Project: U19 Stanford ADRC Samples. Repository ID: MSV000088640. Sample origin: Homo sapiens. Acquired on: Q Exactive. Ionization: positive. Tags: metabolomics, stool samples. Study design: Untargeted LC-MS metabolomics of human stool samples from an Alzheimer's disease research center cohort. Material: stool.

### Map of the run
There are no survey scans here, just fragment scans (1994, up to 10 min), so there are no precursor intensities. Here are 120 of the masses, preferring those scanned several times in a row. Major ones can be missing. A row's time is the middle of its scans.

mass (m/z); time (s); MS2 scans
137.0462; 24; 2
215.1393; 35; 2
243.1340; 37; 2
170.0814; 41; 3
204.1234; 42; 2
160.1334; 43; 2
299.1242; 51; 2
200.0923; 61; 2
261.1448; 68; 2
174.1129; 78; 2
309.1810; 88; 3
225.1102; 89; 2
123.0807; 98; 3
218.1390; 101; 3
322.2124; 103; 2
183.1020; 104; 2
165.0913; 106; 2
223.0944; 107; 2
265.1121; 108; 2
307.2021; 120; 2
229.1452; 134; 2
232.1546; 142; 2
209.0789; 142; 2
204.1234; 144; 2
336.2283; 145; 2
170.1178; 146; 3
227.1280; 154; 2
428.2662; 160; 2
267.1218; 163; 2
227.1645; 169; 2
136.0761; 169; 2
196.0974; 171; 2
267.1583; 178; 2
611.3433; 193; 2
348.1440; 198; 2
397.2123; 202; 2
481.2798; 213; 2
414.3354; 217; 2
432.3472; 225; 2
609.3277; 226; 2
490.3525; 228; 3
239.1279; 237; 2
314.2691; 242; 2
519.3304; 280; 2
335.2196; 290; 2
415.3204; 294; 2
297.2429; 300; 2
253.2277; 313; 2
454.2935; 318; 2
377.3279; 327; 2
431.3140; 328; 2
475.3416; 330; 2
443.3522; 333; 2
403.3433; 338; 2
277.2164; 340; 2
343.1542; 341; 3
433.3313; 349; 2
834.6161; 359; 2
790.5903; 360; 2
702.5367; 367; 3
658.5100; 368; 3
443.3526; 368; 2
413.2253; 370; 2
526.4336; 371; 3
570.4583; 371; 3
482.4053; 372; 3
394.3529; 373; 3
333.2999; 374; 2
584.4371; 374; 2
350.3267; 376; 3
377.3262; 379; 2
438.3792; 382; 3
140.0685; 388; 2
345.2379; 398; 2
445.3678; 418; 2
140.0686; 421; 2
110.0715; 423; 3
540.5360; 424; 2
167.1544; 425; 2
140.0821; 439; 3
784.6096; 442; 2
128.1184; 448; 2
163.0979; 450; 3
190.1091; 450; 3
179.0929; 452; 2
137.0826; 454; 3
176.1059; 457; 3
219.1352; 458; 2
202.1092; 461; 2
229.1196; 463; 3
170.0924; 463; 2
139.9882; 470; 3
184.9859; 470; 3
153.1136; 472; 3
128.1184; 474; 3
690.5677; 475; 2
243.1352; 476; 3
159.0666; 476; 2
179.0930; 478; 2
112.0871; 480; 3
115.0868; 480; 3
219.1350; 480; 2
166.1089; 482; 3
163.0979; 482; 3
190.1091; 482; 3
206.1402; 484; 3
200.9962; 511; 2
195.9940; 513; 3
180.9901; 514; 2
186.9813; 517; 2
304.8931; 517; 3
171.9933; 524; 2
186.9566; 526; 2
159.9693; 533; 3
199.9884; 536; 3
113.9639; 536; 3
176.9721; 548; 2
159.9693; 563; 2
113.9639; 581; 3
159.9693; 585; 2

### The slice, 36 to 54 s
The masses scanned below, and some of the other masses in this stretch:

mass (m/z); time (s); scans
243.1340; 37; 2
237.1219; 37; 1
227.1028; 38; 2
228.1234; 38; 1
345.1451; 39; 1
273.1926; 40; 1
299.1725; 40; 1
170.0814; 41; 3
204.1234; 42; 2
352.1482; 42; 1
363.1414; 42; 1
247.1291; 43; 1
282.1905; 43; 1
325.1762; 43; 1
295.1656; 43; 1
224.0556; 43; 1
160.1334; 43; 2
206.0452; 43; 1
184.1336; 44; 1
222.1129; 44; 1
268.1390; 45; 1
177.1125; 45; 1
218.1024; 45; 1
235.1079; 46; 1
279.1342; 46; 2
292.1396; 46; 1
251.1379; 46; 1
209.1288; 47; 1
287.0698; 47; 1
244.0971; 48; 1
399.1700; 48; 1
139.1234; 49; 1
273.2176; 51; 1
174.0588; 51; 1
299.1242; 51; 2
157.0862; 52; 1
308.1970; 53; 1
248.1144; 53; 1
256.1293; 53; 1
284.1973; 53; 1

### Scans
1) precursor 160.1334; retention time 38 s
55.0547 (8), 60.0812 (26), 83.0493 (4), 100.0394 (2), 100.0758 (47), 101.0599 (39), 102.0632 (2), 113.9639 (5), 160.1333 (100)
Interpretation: Composition C8H18NO2+; not identified further. Estimated probability 1.00. Likely class: Carboxylic acids and derivatives.
Peak assignments:
55.0547 C4H7+
60.0812 C3H10N+
83.0493 C5H7O+
100.0758 C5H10NO+ loss of C3H8O
101.0599 C5H9O2+ loss of C3H9N
160.1333 C8H18NO2+ (precursor)

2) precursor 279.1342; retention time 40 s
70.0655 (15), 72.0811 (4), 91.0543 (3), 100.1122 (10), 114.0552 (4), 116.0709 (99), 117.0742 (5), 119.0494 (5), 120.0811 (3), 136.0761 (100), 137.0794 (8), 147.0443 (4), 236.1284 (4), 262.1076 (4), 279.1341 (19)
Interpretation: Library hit: tyrosyl-proline; C14H18N2O4; [M+H]+; NC(Cc1ccc(O)cc1)C(=O)N1CCCC1C(=O)O. Regioisomers cannot be ruled out by MS2. Class: Carboxylic acids and derivatives.
Peak assignments:
70.0655 C4H8N+ pyrrolinium (proline/pyrrolidine immonium)
72.0811 C4H10N+
91.0543 C7H7+ benzyl/tropylium
114.0552 C5H8NO2+
116.0709 C5H10NO2+
119.0494 C8H7O+
120.0811 C8H10N+ phenylalanine immonium
136.0761 C8H10NO+ tyrosine immonium
147.0443 C9H7O2+
262.1076 C14H16NO4+ loss of NH3
279.1341 C14H19N2O4+ (precursor)

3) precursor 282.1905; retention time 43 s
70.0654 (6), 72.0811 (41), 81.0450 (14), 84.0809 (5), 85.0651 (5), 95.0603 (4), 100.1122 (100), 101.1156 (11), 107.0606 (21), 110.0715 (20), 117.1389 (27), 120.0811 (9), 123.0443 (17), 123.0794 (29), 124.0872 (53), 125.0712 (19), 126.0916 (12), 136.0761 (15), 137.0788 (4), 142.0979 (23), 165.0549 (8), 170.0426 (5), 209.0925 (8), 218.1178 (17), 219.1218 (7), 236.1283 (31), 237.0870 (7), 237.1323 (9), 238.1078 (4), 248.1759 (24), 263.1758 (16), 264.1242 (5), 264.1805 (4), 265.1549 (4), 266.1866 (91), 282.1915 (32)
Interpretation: Small ions: 142.0979 C6H12N3O+, 136.0761 C8H10NO+, 126.0916 C7H12NO+, 120.0811 C8H10N+, 117.1389 C6H17N2+, 100.1122 C6H14N+, 84.0809 C5H10N+, 81.0450 C4H5N2+, 72.0811 C4H10N+, 70.0654 C4H8N+.

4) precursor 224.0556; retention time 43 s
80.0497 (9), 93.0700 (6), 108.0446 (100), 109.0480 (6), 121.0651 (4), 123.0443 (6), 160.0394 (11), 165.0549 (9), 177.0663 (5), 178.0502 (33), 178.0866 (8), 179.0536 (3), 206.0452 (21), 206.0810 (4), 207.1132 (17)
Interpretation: Composition C10H10NO5+; not identified further. Estimated probability 0.98.
Peak assignments:
80.0497 C5H6N+
93.0700 C7H9+
108.0446 C6H6NO+
121.0651 C8H9O+
123.0443 C7H7O2+
160.0394 C9H6NO2+ loss of CH2O2 + H2O
165.0549 C9H9O3+ loss of CHNO2
178.0502 C9H8NO3+ loss of CH2O2
206.0452 C10H8NO4+ loss of H2O
Structure candidates for C10H9NO5 [M+H]+, most likely first:
O=Cc1ccc2n1C(CC(=O)O)C(=O)OC2 (in silico) 10%
O=C1C=CC(=NC(CC(=O)O)C(=O)O)C=C1 (in silico) 3%
something else 87%

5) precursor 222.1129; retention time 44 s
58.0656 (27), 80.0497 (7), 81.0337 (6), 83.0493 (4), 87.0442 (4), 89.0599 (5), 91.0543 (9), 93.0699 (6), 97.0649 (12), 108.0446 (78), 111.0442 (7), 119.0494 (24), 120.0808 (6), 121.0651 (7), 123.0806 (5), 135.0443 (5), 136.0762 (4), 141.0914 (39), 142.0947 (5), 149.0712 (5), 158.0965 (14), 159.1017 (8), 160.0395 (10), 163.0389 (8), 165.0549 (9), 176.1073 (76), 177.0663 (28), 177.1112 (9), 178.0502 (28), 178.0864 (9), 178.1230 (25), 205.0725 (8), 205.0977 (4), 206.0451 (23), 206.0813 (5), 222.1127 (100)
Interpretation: Ion C12H16NO3+, likely [M+H]+ of C12H15NO3; structure open. Estimated probability 0.87.
Peak assignments:
58.0656 C3H8N+
80.0497 C5H6N+
81.0337 C5H5O+
83.0493 C5H7O+
87.0442 C4H7O2+
91.0543 C7H7+
93.0699 C7H9+
97.0649 C6H9O+
108.0446 C6H6NO+
111.0442 C6H7O2+
119.0494 C8H7O+
120.0808 C8H10N+
121.0651 C8H9O+
123.0806 C8H11O+ loss of C4H5NO2
135.0443 C8H7O2+ loss of C4H9NO
136.0762 C8H10NO+ loss of C4H6O2
141.0914 C8H13O2+ loss of C4H3NO
158.0965 C11H12N+ loss of CH2O2 + H2O
160.0395 C9H6NO2+
163.0389 C9H7O3+ loss of C3H9N
165.0549 C9H9O3+ loss of C3H7N
176.1073 C11H14NO+ loss of CH2O2
178.0502 C9H8NO3+ loss of C3H8
178.0864 C10H12NO2+ loss of C2H4O
178.1230 C11H16NO+ loss of CO2
206.0813 C11H12NO3+ loss of CH4
222.1127 C12H16NO3+ (precursor)
Structure candidates for C12H15NO3 [M+H]+, most likely first:
2-(cyclopropylamino)-3-(4-hydroxyphenyl)propanoic acid, O=C(O)C(Cc1ccc(O)cc1)NC1CC1 44%
CCC(C)C1C(=O)OCc2ccc(C=O)n21 16%
3-(4-hydroxyphenyl)-2-(prop-1-enylamino)propanoic acid, CC=CNC(Cc1ccc(O)cc1)C(=O)O 9%
something else 31%

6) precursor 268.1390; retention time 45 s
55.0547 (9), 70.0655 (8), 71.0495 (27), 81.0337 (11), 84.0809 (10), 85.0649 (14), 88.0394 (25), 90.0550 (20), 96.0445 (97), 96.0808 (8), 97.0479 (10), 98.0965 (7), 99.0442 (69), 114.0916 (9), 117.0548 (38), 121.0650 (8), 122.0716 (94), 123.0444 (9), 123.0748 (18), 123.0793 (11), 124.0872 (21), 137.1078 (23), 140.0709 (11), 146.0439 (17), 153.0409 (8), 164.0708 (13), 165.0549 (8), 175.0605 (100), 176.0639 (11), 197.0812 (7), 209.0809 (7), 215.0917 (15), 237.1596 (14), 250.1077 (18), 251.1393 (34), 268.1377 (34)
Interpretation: Small ions: 137.1078 C8H13N2+, 124.0872 C6H10N3+, 122.0716 C6H8N3+, 117.0548 C5H9O3+, 114.0916 C6H12NO+, 98.0965 C6H12N+, 90.0550 C3H8NO2+, 88.0394 C3H6NO2+, 85.0649 C5H9O+, 84.0809 C5H10N+, 71.0495 C4H7O+, 70.0655 C4H8N+, 55.0547 C4H7+.

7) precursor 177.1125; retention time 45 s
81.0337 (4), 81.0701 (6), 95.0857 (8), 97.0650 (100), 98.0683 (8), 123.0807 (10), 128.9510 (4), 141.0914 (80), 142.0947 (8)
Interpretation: Ion C8H17O4+, likely [M+H]+ of C8H16O4; structure open. Estimated probability 0.96.
Peak assignments:
81.0701 C6H9+
95.0857 C7H11+
97.0650 C6H9O+
123.0807 C8H11O+ loss of 3 H2O
141.0914 C8H13O2+ loss of 2 H2O
Structure candidates for C8H16O4 [M+H]+, most likely first:
CC(O)C1(O)CCC(O)OC1C (in silico) 18%
2,3-Dihydropyrenophorolic acid, CC(O)CCC(O)CCC(=O)O 4%
something else 78%

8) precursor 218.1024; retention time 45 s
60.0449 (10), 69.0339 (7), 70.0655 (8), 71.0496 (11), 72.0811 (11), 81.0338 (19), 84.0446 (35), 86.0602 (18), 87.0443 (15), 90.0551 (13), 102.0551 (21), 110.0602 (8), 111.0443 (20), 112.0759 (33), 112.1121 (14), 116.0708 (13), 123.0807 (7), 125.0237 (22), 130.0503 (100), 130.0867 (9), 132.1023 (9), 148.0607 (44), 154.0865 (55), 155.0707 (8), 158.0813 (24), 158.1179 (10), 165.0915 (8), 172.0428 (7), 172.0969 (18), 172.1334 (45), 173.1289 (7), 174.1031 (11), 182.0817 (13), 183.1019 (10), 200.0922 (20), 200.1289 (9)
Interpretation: Ion C9H16NO5+, likely [M+H]+ of C9H15NO5; structure open. Estimated probability 0.98. Likely class: Carboxylic acids and derivatives.
Peak assignments:
60.0449 C2H6NO+
69.0339 C4H5O+
70.0655 C4H8N+
71.0496 C4H7O+
72.0811 C4H10N+
81.0338 C5H5O+
84.0446 C4H6NO+
86.0602 C4H8NO+
87.0443 C4H7O2+
90.0551 C3H8NO2+
102.0551 C4H8NO2+
110.0602 C6H8NO+
111.0443 C6H7O2+
112.0759 C6H10NO+
112.1121 C7H14N+
116.0708 C5H10NO2+
123.0807 C8H11O+ loss of CH5NO4
125.0237 C6H5O3+
130.0503 C5H8NO3+ loss of C4H8O2
130.0867 C6H12NO2+ loss of C3H4O3
132.1023 C6H14NO2+ loss of C3H2O3
148.0607 C5H10NO4+ loss of C4H6O
154.0865 C8H12NO2+ loss of CH2O2 + H2O
155.0707 C8H11O3+ loss of CH5NO2
158.0813 C7H12NO3+ loss of C2H4O2
172.0969 C8H14NO3+ loss of CH2O2
182.0817 C9H12NO3+ loss of 2 H2O
200.0922 C9H14NO4+ loss of H2O
Structure candidates for C9H15NO5 [M+H]+, most likely first:
2-(butanoylamino)pentanedioic acid, CCCC(=O)NC(CCC(=O)O)C(=O)O 22%
2-(2-methylpropanoylamino)pentanedioic acid, CC(C)C(=O)NC(CCC(=O)O)C(=O)O (in silico) 3%
something else 75%

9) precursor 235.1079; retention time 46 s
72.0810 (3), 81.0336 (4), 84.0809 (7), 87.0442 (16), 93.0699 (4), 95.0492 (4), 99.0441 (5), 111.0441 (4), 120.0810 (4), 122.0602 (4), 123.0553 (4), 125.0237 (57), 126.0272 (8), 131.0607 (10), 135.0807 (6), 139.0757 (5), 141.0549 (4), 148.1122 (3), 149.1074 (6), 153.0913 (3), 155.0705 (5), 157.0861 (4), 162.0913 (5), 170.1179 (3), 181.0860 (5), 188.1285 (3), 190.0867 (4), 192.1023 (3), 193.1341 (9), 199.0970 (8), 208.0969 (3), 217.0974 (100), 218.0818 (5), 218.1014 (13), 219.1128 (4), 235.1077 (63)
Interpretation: Composition C12H15N2O3+; not identified further. Estimated probability 0.98.
Peak assignments:
81.0336 C5H5O+
84.0809 C5H10N+
87.0442 C4H7O2+
99.0441 C5H7O2+
120.0810 C8H10N+
122.0602 C7H8NO+
125.0237 C6H5O3+
131.0607 C8H7N2+
135.0807 C9H11O+
139.0757 C8H11O2+ loss of C4H4N2O
149.1074 C9H13N2+ loss of C3H2O3
155.0705 C8H11O3+ loss of C4H4N2
157.0861 C8H13O3+ loss of C4H2N2
162.0913 C10H12NO+ loss of C2H3NO2
181.0860 C10H13O3+ loss of C2H2N2
190.0867 C11H12NO2+ loss of CH3NO
217.0974 C12H13N2O2+ loss of H2O
218.0818 C12H12NO3+ loss of NH3
235.1077 C12H15N2O3+ (precursor)

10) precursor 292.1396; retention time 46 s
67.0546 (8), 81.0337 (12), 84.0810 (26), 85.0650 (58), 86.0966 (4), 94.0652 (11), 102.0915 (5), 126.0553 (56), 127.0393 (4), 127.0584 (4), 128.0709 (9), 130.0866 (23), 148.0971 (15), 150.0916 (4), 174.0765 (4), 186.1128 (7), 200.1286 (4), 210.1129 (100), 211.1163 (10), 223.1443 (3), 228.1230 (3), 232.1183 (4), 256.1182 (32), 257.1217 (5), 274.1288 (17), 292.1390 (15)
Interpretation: Ion C12H22NO7+, likely [M+H]+ of C12H21NO7; structure open. Estimated probability 0.92.
Peak assignments:
67.0546 C5H7+
81.0337 C5H5O+
84.0810 C5H10N+
85.0650 C5H9O+
86.0966 C5H12N+
94.0652 C6H8N+
102.0915 C5H12NO+
126.0553 C6H8NO2+
128.0709 C6H10NO2+
130.0866 C6H12NO2+
148.0971 C6H14NO3+
150.0916 C9H12NO+
174.0765 C7H12NO4+
186.1128 C9H16NO3+
200.1286 C10H18NO3+ loss of C2H4O4
210.1129 C11H16NO3+
232.1183 C10H18NO5+ loss of C2H4O2
256.1182 C12H18NO5+ loss of 2 H2O
274.1288 C12H20NO6+ loss of H2O
292.1390 C12H22NO7+ (precursor)

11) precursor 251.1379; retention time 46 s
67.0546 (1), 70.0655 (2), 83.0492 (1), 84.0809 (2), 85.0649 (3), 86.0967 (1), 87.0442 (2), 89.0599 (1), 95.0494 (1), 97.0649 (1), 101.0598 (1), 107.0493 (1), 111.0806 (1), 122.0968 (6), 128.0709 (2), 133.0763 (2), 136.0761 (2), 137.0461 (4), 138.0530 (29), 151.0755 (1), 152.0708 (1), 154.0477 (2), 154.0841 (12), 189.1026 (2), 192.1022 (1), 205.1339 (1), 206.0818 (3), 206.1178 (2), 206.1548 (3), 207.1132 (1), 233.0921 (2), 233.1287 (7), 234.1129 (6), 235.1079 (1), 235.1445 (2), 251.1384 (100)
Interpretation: Ion formula probably C11H20N2NaO3+. This scan alone may not settle the call. Estimated probability 0.51.
Peak assignments:
67.0546 C5H7+
70.0655 C4H8N+
83.0492 C5H7O+
84.0809 C5H10N+
85.0649 C5H9O+
86.0967 C5H12N+
87.0442 C4H7O2+
97.0649 C6H9O+
101.0598 C5H9O2+
107.0493 C7H7O+
111.0806 C7H11O+
122.0968 C8H12N+
128.0709 C6H10NO2+
133.0763 C8H9N2+
136.0761 C8H10NO+
138.0530 C5H9NNaO2+
151.0755 C9H11O2+
154.0477 C5H9NNaO3+ loss of C6H11N
154.0841 C6H13NNaO2+ loss of C5H7NO
192.1022 C11H14NO2+
251.1384 C11H20N2NaO3+ (precursor)
Structure candidates for C11H20N2O3 [M+Na]+, most likely first:
Leucylproline, CC(C)CC(N)C(=O)N1CCCC1C(=O)O 7%
H-Ile-Pro-OH, CCC(C)C(N)C(=O)N1CCCC1C(=O)O 4%
something else 89%

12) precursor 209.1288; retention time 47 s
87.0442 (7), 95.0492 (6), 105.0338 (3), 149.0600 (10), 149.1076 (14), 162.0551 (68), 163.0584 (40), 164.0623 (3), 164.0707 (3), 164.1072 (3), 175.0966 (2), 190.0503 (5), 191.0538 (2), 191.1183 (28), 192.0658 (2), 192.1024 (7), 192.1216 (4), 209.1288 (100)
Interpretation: Ion formula probably C11H17N2O2+.

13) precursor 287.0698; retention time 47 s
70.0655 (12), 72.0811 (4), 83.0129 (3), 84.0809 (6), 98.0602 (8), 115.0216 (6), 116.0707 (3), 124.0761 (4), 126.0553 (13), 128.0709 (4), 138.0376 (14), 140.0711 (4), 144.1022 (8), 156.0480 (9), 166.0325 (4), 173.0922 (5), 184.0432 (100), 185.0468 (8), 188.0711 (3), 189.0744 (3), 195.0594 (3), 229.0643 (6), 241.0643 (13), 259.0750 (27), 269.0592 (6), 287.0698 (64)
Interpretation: Composition C11H15N2O5S+; not identified further. Estimated probability 0.99.
Peak assignments:
70.0655 C4H8N+
84.0809 C5H10N+
98.0602 C5H8NO+
115.0216 C5H7OS+
126.0553 C6H8NO2+
138.0376 C7H8NS+
140.0711 C7H10NO2+
156.0480 C7H10NOS+
166.0325 C8H8NOS+
173.0922 C7H13N2O3+
184.0432 C8H10NO2S+
229.0643 C9H13N2O3S+ loss of C2H2O2
241.0643 C10H13N2O3S+ loss of CH2O2
259.0750 C10H15N2O4S+ loss of CO
269.0592 C11H13N2O4S+ loss of H2O
287.0698 C11H15N2O5S+ (precursor)

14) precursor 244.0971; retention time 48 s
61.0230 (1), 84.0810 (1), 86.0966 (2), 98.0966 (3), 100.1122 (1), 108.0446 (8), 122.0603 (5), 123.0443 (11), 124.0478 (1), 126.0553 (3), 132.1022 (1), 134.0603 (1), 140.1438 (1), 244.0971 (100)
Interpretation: Ion C14H14NO3+, likely [M+H]+ of C14H13NO3; structure open. Estimated probability 0.86.
Peak assignments:
108.0446 C6H6NO+
122.0603 C7H8NO+
123.0443 C7H7O2+
126.0553 C6H8NO2+
134.0603 C8H8NO+
244.0971 C14H14NO3+ (precursor)

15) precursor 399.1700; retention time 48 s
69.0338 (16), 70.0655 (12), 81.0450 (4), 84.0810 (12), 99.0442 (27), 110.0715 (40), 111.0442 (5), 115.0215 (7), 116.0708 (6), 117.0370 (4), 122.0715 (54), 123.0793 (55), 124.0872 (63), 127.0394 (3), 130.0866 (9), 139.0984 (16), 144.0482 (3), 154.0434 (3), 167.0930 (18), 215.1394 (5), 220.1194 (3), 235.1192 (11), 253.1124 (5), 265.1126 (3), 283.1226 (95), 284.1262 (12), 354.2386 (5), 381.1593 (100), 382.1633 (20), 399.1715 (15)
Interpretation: Candidate ion formulas, none certain: C17H27N4O5S+, score 0.47. Losses from the precursor: H2O to 381.1593. Small ions: 167.0930 C7H11N4O+, 139.0984 C6H11N4+, 130.0866 C6H12NO2+, 124.0872 C6H10N3+, 122.0715 C6H8N3+, 116.0708 C5H10NO2+, 110.0715 C5H8N3+, 99.0442 C5H7O2+, 84.0810 C5H10N+, 70.0655 C4H8N+, 69.0338 C4H5O+.

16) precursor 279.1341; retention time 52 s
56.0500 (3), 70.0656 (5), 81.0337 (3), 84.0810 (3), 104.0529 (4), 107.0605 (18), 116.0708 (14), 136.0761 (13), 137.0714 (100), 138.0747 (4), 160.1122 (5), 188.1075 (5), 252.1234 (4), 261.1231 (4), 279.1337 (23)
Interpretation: Ion C14H19N2O4+, likely [M+H]+ of C14H18N2O4; structure open. Estimated probability 0.83.
Peak assignments:
70.0656 C4H8N+
107.0605 C6H7N2+
116.0708 C5H10NO2+
136.0761 C8H10NO+
137.0714 C7H9N2O+
160.1122 C11H14N+
188.1075 C12H14NO+ loss of C2H5NO3
279.1337 C14H19N2O4+ (precursor)

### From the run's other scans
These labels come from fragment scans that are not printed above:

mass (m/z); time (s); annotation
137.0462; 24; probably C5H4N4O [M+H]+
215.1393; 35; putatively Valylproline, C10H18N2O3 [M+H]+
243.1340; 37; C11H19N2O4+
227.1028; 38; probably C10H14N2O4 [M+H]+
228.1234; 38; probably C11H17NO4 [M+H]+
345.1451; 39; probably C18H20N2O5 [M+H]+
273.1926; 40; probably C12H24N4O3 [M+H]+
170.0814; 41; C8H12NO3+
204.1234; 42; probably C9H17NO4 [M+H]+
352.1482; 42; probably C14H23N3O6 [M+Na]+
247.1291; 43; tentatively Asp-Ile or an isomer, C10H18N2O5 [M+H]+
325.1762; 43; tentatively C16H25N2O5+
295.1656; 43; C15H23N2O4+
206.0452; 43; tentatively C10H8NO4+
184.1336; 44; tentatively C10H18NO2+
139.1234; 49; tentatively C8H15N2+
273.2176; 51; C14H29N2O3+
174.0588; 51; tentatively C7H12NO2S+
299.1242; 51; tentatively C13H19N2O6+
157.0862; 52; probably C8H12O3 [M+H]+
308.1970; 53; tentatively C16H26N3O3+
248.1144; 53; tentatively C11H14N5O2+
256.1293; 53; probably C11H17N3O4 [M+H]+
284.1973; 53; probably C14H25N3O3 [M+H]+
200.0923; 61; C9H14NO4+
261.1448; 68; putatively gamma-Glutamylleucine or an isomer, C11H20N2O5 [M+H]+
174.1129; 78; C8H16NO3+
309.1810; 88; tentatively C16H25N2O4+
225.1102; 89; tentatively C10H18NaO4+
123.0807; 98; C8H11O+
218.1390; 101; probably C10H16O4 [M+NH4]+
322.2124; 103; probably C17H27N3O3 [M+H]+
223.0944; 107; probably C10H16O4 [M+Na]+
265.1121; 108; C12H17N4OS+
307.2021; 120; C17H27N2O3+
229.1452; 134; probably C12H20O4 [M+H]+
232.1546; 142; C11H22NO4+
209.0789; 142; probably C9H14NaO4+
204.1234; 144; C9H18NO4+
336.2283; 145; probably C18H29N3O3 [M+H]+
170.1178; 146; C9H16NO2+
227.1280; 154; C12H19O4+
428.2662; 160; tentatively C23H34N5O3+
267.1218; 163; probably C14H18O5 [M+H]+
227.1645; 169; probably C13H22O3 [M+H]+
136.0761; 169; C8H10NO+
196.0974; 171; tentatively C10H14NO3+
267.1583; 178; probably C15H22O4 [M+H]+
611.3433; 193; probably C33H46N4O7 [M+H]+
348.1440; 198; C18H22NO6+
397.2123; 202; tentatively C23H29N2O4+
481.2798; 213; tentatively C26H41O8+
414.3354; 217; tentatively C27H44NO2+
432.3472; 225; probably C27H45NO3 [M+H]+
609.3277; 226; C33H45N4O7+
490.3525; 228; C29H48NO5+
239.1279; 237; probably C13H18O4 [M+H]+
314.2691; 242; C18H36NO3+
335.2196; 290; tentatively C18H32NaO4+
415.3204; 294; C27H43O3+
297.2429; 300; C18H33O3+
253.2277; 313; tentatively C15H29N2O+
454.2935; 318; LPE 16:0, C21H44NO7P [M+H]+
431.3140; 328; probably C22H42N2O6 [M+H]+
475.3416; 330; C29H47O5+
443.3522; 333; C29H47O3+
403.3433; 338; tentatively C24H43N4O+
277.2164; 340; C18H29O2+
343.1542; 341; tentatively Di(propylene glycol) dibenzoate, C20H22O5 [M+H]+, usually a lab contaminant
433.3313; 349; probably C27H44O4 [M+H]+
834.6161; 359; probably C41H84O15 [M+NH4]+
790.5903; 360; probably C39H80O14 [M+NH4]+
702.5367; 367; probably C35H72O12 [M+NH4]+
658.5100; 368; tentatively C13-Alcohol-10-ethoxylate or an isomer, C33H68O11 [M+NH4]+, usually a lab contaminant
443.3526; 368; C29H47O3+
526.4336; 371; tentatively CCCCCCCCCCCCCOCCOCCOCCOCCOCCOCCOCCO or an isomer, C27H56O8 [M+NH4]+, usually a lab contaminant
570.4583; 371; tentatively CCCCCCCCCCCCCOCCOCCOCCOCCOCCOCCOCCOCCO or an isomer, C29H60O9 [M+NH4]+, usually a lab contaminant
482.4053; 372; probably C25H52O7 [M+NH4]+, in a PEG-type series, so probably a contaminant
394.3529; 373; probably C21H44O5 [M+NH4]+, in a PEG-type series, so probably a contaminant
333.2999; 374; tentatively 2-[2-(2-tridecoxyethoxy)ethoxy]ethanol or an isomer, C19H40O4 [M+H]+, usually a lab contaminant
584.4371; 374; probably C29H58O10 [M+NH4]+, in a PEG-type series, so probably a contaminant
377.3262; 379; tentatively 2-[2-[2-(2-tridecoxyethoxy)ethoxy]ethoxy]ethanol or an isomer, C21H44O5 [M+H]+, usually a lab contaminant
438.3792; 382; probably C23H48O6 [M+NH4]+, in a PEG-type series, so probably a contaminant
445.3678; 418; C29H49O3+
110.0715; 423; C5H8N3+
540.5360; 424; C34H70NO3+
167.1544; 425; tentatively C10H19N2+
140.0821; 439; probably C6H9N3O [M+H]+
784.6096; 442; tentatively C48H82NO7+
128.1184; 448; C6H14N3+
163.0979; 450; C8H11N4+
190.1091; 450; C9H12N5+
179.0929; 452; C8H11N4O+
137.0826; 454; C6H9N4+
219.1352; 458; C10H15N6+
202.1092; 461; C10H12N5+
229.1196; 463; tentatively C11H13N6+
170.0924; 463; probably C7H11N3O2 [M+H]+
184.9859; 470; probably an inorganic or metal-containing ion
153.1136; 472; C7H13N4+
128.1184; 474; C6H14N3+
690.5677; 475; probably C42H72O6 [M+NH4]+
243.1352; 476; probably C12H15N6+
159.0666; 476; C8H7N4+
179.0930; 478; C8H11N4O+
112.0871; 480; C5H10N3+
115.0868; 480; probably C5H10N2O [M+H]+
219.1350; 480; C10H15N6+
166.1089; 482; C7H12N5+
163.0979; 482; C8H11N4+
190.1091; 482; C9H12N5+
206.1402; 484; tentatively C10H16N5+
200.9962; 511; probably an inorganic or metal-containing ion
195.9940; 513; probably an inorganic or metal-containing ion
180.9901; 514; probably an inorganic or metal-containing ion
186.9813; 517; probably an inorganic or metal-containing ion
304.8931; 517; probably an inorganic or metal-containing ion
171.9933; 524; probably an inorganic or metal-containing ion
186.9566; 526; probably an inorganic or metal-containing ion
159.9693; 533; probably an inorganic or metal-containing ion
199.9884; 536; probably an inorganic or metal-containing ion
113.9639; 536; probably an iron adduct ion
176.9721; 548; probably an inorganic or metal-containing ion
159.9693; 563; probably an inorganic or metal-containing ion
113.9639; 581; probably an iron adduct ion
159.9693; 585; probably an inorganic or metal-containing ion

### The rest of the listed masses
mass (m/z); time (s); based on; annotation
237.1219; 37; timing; probably [M+Na]+ of the molecule that gives 215.1393 (putatively Valylproline)
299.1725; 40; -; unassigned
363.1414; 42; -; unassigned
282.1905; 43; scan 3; unassigned
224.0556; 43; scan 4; C10H10NO5+
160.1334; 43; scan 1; C8H18NO2+
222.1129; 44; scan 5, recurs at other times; probably C12H15NO3 [M+H]+ (perhaps background, or a peak's tail)
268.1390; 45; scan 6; unassigned
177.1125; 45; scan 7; probably C8H16O4 [M+H]+
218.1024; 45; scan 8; probably C9H15NO5 [M+H]+
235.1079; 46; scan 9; C12H15N2O3+
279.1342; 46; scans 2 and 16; putatively tyrosyl-proline, C14H18N2O4 [M+H]+
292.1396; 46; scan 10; probably C12H21NO7 [M+H]+
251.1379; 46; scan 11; tentatively C11H20N2NaO3+
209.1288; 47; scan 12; tentatively C11H17N2O2+
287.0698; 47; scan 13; C11H15N2O5S+
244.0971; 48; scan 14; probably C14H13NO3 [M+H]+
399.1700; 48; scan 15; unassigned
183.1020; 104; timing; probably [M+H-H2O]+ of the molecule that gives 218.1390 (C10H16O4)
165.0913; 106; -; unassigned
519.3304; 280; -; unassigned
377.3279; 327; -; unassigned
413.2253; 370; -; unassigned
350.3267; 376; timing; probably [M+NH4]+ of the molecule that gives 333.2999 (tentatively 2-[2-(2-tridecoxyethoxy)ethoxy]ethanol or an isomer), usually a lab contaminant
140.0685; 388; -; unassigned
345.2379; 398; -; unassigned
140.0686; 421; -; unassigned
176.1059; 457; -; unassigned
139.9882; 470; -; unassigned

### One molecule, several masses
- At 35 s, 2 masses probably come from one molecule, putatively Valylproline (C10H18N2O3): 215.1393 [M+H]+ and 237.1219 [M+Na]+.
- At 101 s, 2 masses probably come from one molecule, C10H16O4: 218.1390 [M+NH4]+ and 183.1020 [M+H-H2O]+.
- At 374 s, 2 masses probably come from one molecule, tentatively 2-[2-(2-tridecoxyethoxy)ethoxy]ethanol or an isomer (C19H40O4), usually a lab contaminant: 333.2999 [M+H]+ and 350.3267 [M+NH4]+.